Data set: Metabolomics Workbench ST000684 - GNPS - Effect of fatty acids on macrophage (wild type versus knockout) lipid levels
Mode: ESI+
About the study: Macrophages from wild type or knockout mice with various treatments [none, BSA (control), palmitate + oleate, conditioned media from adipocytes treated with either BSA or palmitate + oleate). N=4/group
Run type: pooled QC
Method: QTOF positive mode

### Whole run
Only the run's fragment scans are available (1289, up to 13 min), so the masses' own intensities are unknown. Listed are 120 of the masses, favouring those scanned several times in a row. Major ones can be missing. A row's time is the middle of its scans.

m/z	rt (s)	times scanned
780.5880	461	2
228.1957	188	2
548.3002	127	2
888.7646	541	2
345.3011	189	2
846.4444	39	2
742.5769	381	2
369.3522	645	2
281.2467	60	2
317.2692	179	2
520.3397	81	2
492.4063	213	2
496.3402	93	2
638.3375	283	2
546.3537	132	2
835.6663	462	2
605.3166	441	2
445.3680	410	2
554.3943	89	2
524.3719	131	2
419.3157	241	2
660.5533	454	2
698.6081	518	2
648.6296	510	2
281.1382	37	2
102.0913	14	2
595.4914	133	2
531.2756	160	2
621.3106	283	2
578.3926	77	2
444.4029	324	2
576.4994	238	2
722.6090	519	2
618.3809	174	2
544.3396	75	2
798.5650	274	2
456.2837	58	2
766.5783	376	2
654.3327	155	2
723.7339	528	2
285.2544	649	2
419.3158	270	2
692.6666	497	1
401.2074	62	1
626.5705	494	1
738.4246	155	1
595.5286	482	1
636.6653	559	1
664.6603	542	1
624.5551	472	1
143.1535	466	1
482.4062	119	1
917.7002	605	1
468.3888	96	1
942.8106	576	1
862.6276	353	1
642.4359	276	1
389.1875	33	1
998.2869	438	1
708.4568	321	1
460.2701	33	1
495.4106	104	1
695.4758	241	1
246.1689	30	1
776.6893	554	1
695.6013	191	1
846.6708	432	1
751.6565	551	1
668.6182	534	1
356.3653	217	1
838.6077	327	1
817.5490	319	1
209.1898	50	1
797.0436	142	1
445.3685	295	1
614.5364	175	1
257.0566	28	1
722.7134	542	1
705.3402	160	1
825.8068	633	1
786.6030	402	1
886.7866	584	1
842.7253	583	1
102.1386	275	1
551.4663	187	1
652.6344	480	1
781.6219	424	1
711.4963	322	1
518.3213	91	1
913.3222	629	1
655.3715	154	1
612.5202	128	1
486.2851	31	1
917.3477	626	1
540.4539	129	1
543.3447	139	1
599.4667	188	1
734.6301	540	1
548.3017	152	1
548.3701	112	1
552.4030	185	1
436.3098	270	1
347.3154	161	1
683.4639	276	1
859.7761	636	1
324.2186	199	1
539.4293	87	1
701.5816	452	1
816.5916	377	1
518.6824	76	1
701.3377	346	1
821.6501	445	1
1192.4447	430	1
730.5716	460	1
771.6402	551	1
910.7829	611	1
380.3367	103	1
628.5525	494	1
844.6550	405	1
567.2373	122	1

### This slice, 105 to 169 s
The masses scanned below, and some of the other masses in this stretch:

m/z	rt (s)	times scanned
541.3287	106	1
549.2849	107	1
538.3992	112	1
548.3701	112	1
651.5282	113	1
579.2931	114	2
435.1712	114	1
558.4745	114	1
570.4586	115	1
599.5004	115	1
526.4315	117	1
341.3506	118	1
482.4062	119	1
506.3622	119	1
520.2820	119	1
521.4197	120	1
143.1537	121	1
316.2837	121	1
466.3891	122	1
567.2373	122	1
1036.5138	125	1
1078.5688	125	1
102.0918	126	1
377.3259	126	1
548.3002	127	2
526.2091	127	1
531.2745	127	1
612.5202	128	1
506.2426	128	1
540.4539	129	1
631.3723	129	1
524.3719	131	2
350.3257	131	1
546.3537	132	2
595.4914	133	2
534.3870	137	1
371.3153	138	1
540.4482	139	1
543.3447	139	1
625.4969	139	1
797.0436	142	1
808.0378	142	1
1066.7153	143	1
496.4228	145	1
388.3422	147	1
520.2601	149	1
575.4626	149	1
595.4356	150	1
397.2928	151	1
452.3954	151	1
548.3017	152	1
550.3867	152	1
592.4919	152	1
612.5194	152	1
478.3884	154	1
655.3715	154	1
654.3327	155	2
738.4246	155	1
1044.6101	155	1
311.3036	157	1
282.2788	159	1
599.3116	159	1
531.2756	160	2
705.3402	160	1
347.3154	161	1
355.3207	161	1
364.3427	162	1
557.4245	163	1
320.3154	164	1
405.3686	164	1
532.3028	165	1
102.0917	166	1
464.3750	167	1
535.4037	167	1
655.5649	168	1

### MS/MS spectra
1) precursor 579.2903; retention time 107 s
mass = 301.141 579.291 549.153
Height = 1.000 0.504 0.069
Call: Tentative composition C32H44NaO8+. This scan alone may not settle the call. Estimated probability 0.87.
Annotated peaks: m/z 579.291 precursor | m/z 301.141 C16H22NaO4+

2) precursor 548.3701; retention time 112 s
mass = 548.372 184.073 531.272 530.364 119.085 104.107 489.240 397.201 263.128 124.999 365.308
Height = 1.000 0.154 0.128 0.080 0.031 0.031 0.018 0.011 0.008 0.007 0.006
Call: Fragments are those of a lysophosphatidylcholine. Mass fits LPC 20:2, C28H54NO7P, as [M+H]+.
Annotated peaks: m/z 548.372 precursor | m/z 263.128 C15H19O4+ | m/z 184.073 C5H15NO4P+ | m/z 124.999 C2H6O4P+ | m/z 119.085 C9H11+ | m/z 104.107 C5H14NO+

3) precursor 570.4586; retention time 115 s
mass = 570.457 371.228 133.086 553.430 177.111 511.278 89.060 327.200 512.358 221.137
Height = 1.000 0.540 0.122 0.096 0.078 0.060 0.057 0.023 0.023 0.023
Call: Ion C29H64NO9+, likely [M+NH4]+ of C29H60O9; structure open. Estimated probability 0.96. Likely class: Organooxygen compounds.
Annotated peaks: m/z 570.457 precursor | m/z 553.430 C29H61O9+ (NH3 lost) | m/z 371.228 C16H35O9+ | m/z 327.200 C14H31O8+ | m/z 221.137 C10H21O5+ | m/z 177.111 C8H17O4+ | m/z 133.086 C6H13O3+ | m/z 89.060 C4H9O2+
Possible structures for C29H60O9 [M+NH4]+ (probability): CCCCCCCCCCCC(C)OCCOCCOCCOCCOCCOCCOCCOCCO (23%) | CCCCCCCCCCCCCOCCOCCOCCOCCOCCOCCOCCOCCO (6%) | CCCCCCC(CCCCCC)OCCOCCOCCOCCOCCOCCOCCOCCO (in silico) (3%) | none of these (68%)

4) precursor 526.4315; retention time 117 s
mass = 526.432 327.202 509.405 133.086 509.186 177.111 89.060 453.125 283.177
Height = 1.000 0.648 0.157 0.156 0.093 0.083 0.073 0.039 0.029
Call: Ion C27H60NO8+, likely [M+NH4]+ of C27H56O8; structure open. Estimated probability 0.92. Likely class: Organooxygen compounds.
Annotated peaks: m/z 526.432 precursor | m/z 509.405 C27H57O8+ (NH3 lost) | m/z 327.202 C14H31O8+ | m/z 283.177 C12H27O7+

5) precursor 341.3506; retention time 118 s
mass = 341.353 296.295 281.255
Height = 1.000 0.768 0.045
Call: Tentative composition C21H45N2O+. This scan alone may not settle the call. Estimated probability 0.62.
Annotated peaks: m/z 341.353 precursor | m/z 296.295 C19H38NO+ (C2H7N lost)
Possible structures for C21H44N2O [M+H]+ (probability): N-[3-(dimethylamino)propyl]hexadecanamide, CCCCCCCCCCCCCCCC(=O)NCCCN(C)C (25%) | none of these (75%)

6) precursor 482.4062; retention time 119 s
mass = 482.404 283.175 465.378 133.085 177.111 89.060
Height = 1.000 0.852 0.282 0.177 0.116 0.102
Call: Ion C25H56NO7+, likely [M+NH4]+ of C25H52O7; structure open. Estimated probability 0.94. Likely class: Organooxygen compounds.
Annotated peaks: m/z 482.404 precursor | m/z 465.378 C25H53O7+ (NH3 lost) | m/z 283.175 C12H27O7+
Possible structures for C25H52O7 [M+NH4]+ (probability): CCCCCCCCCCCCCOCCOCCOCCOCCOCCOCCO (22%) | CCCCCCCCCCCC(C)OCCOCCOCCOCCOCCOCCO (in silico) (10%) | none of these (68%)

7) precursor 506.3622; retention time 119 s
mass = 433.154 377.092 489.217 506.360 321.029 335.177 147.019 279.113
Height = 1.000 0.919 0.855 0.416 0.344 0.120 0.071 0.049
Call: Tentative composition C26H53NO6P+. Much of the strong signal is not assigned to this ion.

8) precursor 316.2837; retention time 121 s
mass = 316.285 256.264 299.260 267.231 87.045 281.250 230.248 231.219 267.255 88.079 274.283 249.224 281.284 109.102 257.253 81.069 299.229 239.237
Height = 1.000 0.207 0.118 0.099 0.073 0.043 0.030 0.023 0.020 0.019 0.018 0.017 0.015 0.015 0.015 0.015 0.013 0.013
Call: The ion is C18H38NO3+. Estimated probability 1.00.
Annotated peaks: m/z 316.285 precursor | m/z 267.231 C17H31O2+ | m/z 256.264 C16H34NO+ (C2H4O2 lost) | m/z 239.237 C16H31O+ (C2H7NO2 lost) | m/z 230.248 C14H32NO+ (C4H6O2 lost) | m/z 109.102 C8H13+ | m/z 87.045 C4H7O2+ | m/z 81.069 C6H9+
Possible structures for C18H37NO3 [M+H]+ (probability): 2-[dodecyl(2-hydroxyethyl)amino]ethyl acetate, CCCCCCCCCCCCN(CCO)CCOC(C)=O (26%) | none of these (74%)

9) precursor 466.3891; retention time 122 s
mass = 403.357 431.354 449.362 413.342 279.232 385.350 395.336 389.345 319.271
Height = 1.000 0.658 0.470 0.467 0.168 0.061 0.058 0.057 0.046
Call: The ion is C28H52NO4+. Estimated probability 1.00.
Annotated peaks: m/z 449.362 C28H49O4+ (NH3 lost) | m/z 431.354 C28H47O3+ (H2O + NH3 lost) | m/z 413.342 C28H45O2+ (2 H2O + NH3 lost) | m/z 403.357 C27H47O2+ (CH5NO2 lost) | m/z 279.232 C18H31O2+

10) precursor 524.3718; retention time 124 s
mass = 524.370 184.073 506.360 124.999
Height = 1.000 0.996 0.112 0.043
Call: The ion is C26H55NO7P+. Estimated probability 1.00. Likely class: Glycerophospholipids.
Annotated peaks: m/z 524.370 precursor | m/z 506.360 C26H53NO6P+ (H2O lost) | m/z 184.073 C5H15NO4P+ | m/z 124.999 C2H6O4P+

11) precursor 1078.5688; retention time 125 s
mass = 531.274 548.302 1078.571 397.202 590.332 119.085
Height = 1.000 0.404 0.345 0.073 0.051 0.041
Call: Tentative composition C66H80NO12+. Another ion of the same compound would help confirm this. Much of the strong signal is not assigned to this ion.

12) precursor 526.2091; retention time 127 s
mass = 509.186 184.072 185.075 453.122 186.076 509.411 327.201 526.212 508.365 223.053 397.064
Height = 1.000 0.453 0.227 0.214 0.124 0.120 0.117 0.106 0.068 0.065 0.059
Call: No annotation.

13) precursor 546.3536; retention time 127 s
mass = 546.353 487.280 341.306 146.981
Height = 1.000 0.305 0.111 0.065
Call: Probably LPC 18:0, C26H54NO7P, as [M+Na]+. Estimated probability 0.74.
Annotated peaks: m/z 546.353 precursor | m/z 487.280 C23H45NaO7P+ (C3H9N lost) | m/z 341.306 C21H41O3+

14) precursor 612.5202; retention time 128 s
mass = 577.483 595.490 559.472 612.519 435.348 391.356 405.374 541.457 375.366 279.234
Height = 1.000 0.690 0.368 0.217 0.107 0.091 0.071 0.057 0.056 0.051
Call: Ion C36H70NO6+, likely [M+NH4]+ of C36H66O6; structure open. Estimated probability 0.86.
Annotated peaks: m/z 612.519 precursor | m/z 595.490 C36H67O6+ (NH3 lost) | m/z 577.483 C36H65O5+ (H2O + NH3 lost) | m/z 559.472 C36H63O4+ (2 H2O + NH3 lost) | m/z 405.374 C27H49O2+ | m/z 391.356 C26H47O2+

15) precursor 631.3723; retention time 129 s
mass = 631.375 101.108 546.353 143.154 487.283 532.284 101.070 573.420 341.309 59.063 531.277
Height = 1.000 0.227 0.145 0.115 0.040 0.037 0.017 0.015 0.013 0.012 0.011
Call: By mass alone: 143.154 C8H19N2+, 101.108 C5H13N2+, 101.070 C4H9N2O+.

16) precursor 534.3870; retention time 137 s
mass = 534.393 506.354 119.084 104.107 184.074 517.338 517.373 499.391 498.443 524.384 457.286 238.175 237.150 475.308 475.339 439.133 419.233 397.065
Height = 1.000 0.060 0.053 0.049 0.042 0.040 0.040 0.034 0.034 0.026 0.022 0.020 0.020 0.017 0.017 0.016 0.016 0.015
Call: Losses from the precursor: C2H4 to 506.354. By mass alone: 104.107 C5H14NO+.

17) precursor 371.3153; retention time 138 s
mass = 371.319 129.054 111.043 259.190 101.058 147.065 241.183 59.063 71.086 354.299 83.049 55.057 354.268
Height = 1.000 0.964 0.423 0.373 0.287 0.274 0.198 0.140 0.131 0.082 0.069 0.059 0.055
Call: Level 2: Di(2-ethylhexyl) adipate | C22H42O4 | [M+H]+ | CCCCC(CC)COC(=O)CCCCC(=O)OCC(CC)CCCC. Class: Lipids and lipid-like molecules / Fatty Acyls.
Annotated peaks: m/z 371.319 precursor | m/z 259.190 C14H27O4+ (piece *OC(=O)CCCCC(=O)OCC(CC)CCCC) | m/z 147.065 C6H11O4+ | m/z 129.054 C6H9O3+ | m/z 111.043 C6H7O2+ | m/z 83.049 C5H7O+ | m/z 71.086 C5H11+

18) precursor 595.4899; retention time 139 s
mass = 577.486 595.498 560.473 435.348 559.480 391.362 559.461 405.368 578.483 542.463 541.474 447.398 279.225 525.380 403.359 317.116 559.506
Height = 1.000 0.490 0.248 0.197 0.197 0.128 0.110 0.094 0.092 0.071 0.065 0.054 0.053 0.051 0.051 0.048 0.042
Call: Tentative composition C36H67O6+. The call may need more than this one scan.

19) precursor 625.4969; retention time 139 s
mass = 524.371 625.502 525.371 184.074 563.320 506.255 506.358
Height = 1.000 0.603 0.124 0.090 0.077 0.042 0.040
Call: Tentative composition C32H69N2O9+. Another ion of the same compound would help confirm this.

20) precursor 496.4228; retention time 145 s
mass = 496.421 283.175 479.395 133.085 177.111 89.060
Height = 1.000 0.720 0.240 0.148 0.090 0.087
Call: Ion C26H58NO7+, likely [M+NH4]+ of C26H54O7; structure open. Estimated probability 0.99. Likely class: Organooxygen compounds.
Annotated peaks: m/z 496.421 precursor | m/z 479.395 C26H55O7+ (NH3 lost) | m/z 283.175 C12H27O7+

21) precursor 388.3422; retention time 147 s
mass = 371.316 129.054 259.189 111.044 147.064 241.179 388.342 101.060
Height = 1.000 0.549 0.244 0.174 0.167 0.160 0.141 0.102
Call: The ion is C22H46NO4+. Estimated probability 1.00. Likely class: Fatty Acyls.
Annotated peaks: m/z 388.342 precursor | m/z 371.316 C22H43O4+ (NH3 lost) | m/z 259.189 C14H27O4+ | m/z 147.064 C6H11O4+ | m/z 129.054 C6H9O3+ | m/z 111.044 C6H7O2+ | m/z 101.060 C5H9O2+

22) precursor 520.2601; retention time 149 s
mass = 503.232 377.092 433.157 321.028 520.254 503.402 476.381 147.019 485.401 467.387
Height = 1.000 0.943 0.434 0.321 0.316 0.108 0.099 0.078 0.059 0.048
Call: Losses from the precursor: NH3 to 503.232. Formula candidates: C33H34N3O3+ 0.79. If right, neutral C33H33N3O3, [M+H]+. If C33H34N3O3+: assigned ions: 503.232 C33H31N2O3+, 433.157 C28H21N2O3+, 377.092 C24H13N2O3+.

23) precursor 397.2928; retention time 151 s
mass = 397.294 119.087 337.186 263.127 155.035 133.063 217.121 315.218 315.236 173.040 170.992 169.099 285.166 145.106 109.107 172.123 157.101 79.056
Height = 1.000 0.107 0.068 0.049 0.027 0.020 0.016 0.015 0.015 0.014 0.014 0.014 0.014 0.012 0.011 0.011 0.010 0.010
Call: The ion is C21H42NaO5+. Another ion of the same compound would help confirm this.

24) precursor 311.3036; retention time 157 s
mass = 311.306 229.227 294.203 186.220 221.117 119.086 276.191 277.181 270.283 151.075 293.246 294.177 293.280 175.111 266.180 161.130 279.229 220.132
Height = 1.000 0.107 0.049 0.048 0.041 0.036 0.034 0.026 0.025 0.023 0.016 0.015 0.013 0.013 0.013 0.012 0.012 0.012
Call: No annotation.

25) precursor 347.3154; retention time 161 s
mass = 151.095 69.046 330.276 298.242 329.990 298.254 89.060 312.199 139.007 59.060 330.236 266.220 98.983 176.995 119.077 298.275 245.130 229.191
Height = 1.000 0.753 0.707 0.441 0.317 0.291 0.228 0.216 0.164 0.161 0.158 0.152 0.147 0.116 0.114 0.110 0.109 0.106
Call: Tentative composition C20H43O4+. This scan alone may not settle the call.

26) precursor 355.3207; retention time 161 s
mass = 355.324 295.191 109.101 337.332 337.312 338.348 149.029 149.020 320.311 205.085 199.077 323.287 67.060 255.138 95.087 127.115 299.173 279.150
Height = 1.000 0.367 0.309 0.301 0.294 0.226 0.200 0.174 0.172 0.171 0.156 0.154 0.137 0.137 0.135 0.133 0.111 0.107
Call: By mass alone: 109.101 C8H13+.

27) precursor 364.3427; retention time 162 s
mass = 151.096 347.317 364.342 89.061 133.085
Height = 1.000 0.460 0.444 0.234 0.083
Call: [M+NH4]+ of C20H42O4; probably 2-[2-(2-tetradecoxyethoxy)ethoxy]ethanol, CCCCCCCCCCCCCCOCCOCCOCCO or a near isomer. Estimated probability 0.72. Likely class: Organooxygen compounds.
Annotated peaks: m/z 364.342 precursor | m/z 347.317 C20H43O4+ (NH3 lost) | m/z 151.096 C6H15O4+

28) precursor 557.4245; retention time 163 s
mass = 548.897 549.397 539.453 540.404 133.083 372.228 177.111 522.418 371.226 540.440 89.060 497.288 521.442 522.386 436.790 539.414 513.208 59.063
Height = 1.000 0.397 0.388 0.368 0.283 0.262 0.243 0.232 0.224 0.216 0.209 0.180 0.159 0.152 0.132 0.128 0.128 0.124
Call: Losses from the precursor: H2O to 539.414, H2O + NH3 to 522.386. By mass alone: 89.060 C4H9O2+.

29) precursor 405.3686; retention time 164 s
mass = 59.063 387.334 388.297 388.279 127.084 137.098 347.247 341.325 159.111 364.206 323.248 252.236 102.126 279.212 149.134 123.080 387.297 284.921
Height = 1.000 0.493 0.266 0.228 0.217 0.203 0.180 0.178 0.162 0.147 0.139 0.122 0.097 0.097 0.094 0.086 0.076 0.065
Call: The ion is C22H49N2O4+. Another ion of the same compound would help confirm this.

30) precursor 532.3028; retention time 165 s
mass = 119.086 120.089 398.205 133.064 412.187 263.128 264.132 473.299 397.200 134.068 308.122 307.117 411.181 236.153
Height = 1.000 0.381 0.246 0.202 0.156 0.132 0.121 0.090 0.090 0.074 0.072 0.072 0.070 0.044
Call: By mass alone: 119.086 C9H11+. Formula candidates: C28H42N3O7+ 0.14.

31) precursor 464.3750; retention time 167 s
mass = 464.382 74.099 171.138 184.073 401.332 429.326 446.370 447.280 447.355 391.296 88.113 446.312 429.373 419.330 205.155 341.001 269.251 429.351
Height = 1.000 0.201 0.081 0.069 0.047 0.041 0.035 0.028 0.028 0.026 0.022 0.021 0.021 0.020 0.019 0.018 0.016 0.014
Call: By mass alone: 171.138 C10H19O2+, 88.113 C5H14N+.

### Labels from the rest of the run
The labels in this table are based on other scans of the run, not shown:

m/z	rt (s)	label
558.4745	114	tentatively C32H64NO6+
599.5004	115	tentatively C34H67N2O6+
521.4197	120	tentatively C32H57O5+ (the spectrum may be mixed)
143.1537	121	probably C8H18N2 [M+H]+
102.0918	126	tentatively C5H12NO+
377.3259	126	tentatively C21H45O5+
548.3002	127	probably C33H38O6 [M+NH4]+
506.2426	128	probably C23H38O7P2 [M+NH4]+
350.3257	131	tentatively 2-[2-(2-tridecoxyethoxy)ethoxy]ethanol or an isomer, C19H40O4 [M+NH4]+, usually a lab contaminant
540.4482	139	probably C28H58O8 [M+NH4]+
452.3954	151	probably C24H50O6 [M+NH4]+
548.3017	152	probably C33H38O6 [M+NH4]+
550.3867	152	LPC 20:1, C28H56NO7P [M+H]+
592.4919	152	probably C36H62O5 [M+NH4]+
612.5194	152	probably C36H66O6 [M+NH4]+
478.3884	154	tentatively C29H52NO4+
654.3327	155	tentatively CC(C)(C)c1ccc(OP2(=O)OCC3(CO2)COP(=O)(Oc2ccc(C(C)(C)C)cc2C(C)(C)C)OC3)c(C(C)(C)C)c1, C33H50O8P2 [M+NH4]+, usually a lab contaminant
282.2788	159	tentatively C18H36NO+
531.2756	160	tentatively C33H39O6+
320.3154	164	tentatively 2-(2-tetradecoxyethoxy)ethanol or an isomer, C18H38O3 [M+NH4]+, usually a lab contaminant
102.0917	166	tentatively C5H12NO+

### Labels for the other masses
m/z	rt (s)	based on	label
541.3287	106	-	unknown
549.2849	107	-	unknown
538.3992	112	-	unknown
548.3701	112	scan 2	LPC 20:2, C28H54NO7P [M+H]+
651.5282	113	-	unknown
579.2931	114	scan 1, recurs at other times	tentatively C32H44NaO8+ (perhaps background, or a peak's tail)
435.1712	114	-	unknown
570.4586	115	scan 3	probably C29H60O9 [M+NH4]+
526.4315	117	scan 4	probably C27H56O8 [M+NH4]+
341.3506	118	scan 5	tentatively C21H45N2O+
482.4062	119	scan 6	probably C25H52O7 [M+NH4]+
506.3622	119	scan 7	tentatively C26H53NO6P+ (the spectrum may be mixed)
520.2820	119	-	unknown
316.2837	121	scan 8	C18H38NO3+
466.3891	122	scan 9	C28H52NO4+
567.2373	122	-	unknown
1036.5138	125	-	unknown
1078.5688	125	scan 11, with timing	probably [2M+NH4]+ of the molecule that gives 548.3002 (C33H38O6)
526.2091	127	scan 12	unknown
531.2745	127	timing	probably [M+H]+ of the molecule that gives 548.3002 (C33H38O6)
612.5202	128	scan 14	probably C36H66O6 [M+NH4]+
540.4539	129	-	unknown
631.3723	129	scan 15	unknown
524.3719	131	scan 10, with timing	probably [M+H]+ of the molecule that gives 546.3537 (likely LPC 18:0)
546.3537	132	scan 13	likely LPC 18:0, C26H54NO7P [M+Na]+
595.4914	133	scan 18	tentatively C36H67O6+
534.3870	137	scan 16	unknown
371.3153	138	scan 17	putatively Di(2-ethylhexyl) adipate, C22H42O4 [M+H]+, usually a lab contaminant
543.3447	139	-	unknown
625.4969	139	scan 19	tentatively C32H69N2O9+
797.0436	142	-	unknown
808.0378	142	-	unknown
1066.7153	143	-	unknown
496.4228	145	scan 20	probably C26H54O7 [M+NH4]+
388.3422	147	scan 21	C22H46NO4+
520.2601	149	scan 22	unknown
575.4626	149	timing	probably [M+H]+ of the molecule that gives 592.4919 (C36H62O5)
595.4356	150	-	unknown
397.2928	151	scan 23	probably C21H42NaO5+
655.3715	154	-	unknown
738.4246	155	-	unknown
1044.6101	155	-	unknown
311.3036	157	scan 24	unknown
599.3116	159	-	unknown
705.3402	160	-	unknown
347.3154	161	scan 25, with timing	probably [M+H]+ of the molecule that gives 364.3427 (likely 2-[2-(2-tetradecoxyethoxy)ethoxy]ethanol or an isomer), usually a lab contaminant
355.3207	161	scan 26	unknown
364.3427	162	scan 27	likely 2-[2-(2-tetradecoxyethoxy)ethoxy]ethanol or an isomer, C20H42O4 [M+NH4]+, usually a lab contaminant
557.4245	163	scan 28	unknown
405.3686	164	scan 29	probably C22H49N2O4+
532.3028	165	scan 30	unknown
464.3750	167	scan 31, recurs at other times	unknown (perhaps background, or a peak's tail)
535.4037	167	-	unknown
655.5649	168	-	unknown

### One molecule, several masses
- At 127 s, 3 masses probably come from one molecule, C33H38O6: 548.3002 [M+NH4]+, 531.2745 [M+H]+ and 1078.5688 [2M+NH4]+.
- At 132 s, 2 masses probably come from one molecule, likely LPC 18:0 (C26H54NO7P): 546.3537 [M+Na]+ and 524.3719 [M+H]+.
- At 152 s, 2 masses probably come from one molecule, C36H62O5: 592.4919 [M+NH4]+ and 575.4626 [M+H]+.
- At 162 s, 2 masses probably come from one molecule, likely 2-[2-(2-tetradecoxyethoxy)ethoxy]ethanol or an isomer (C20H42O4), usually a lab contaminant: 364.3427 [M+NH4]+ and 347.3154 [M+H]+.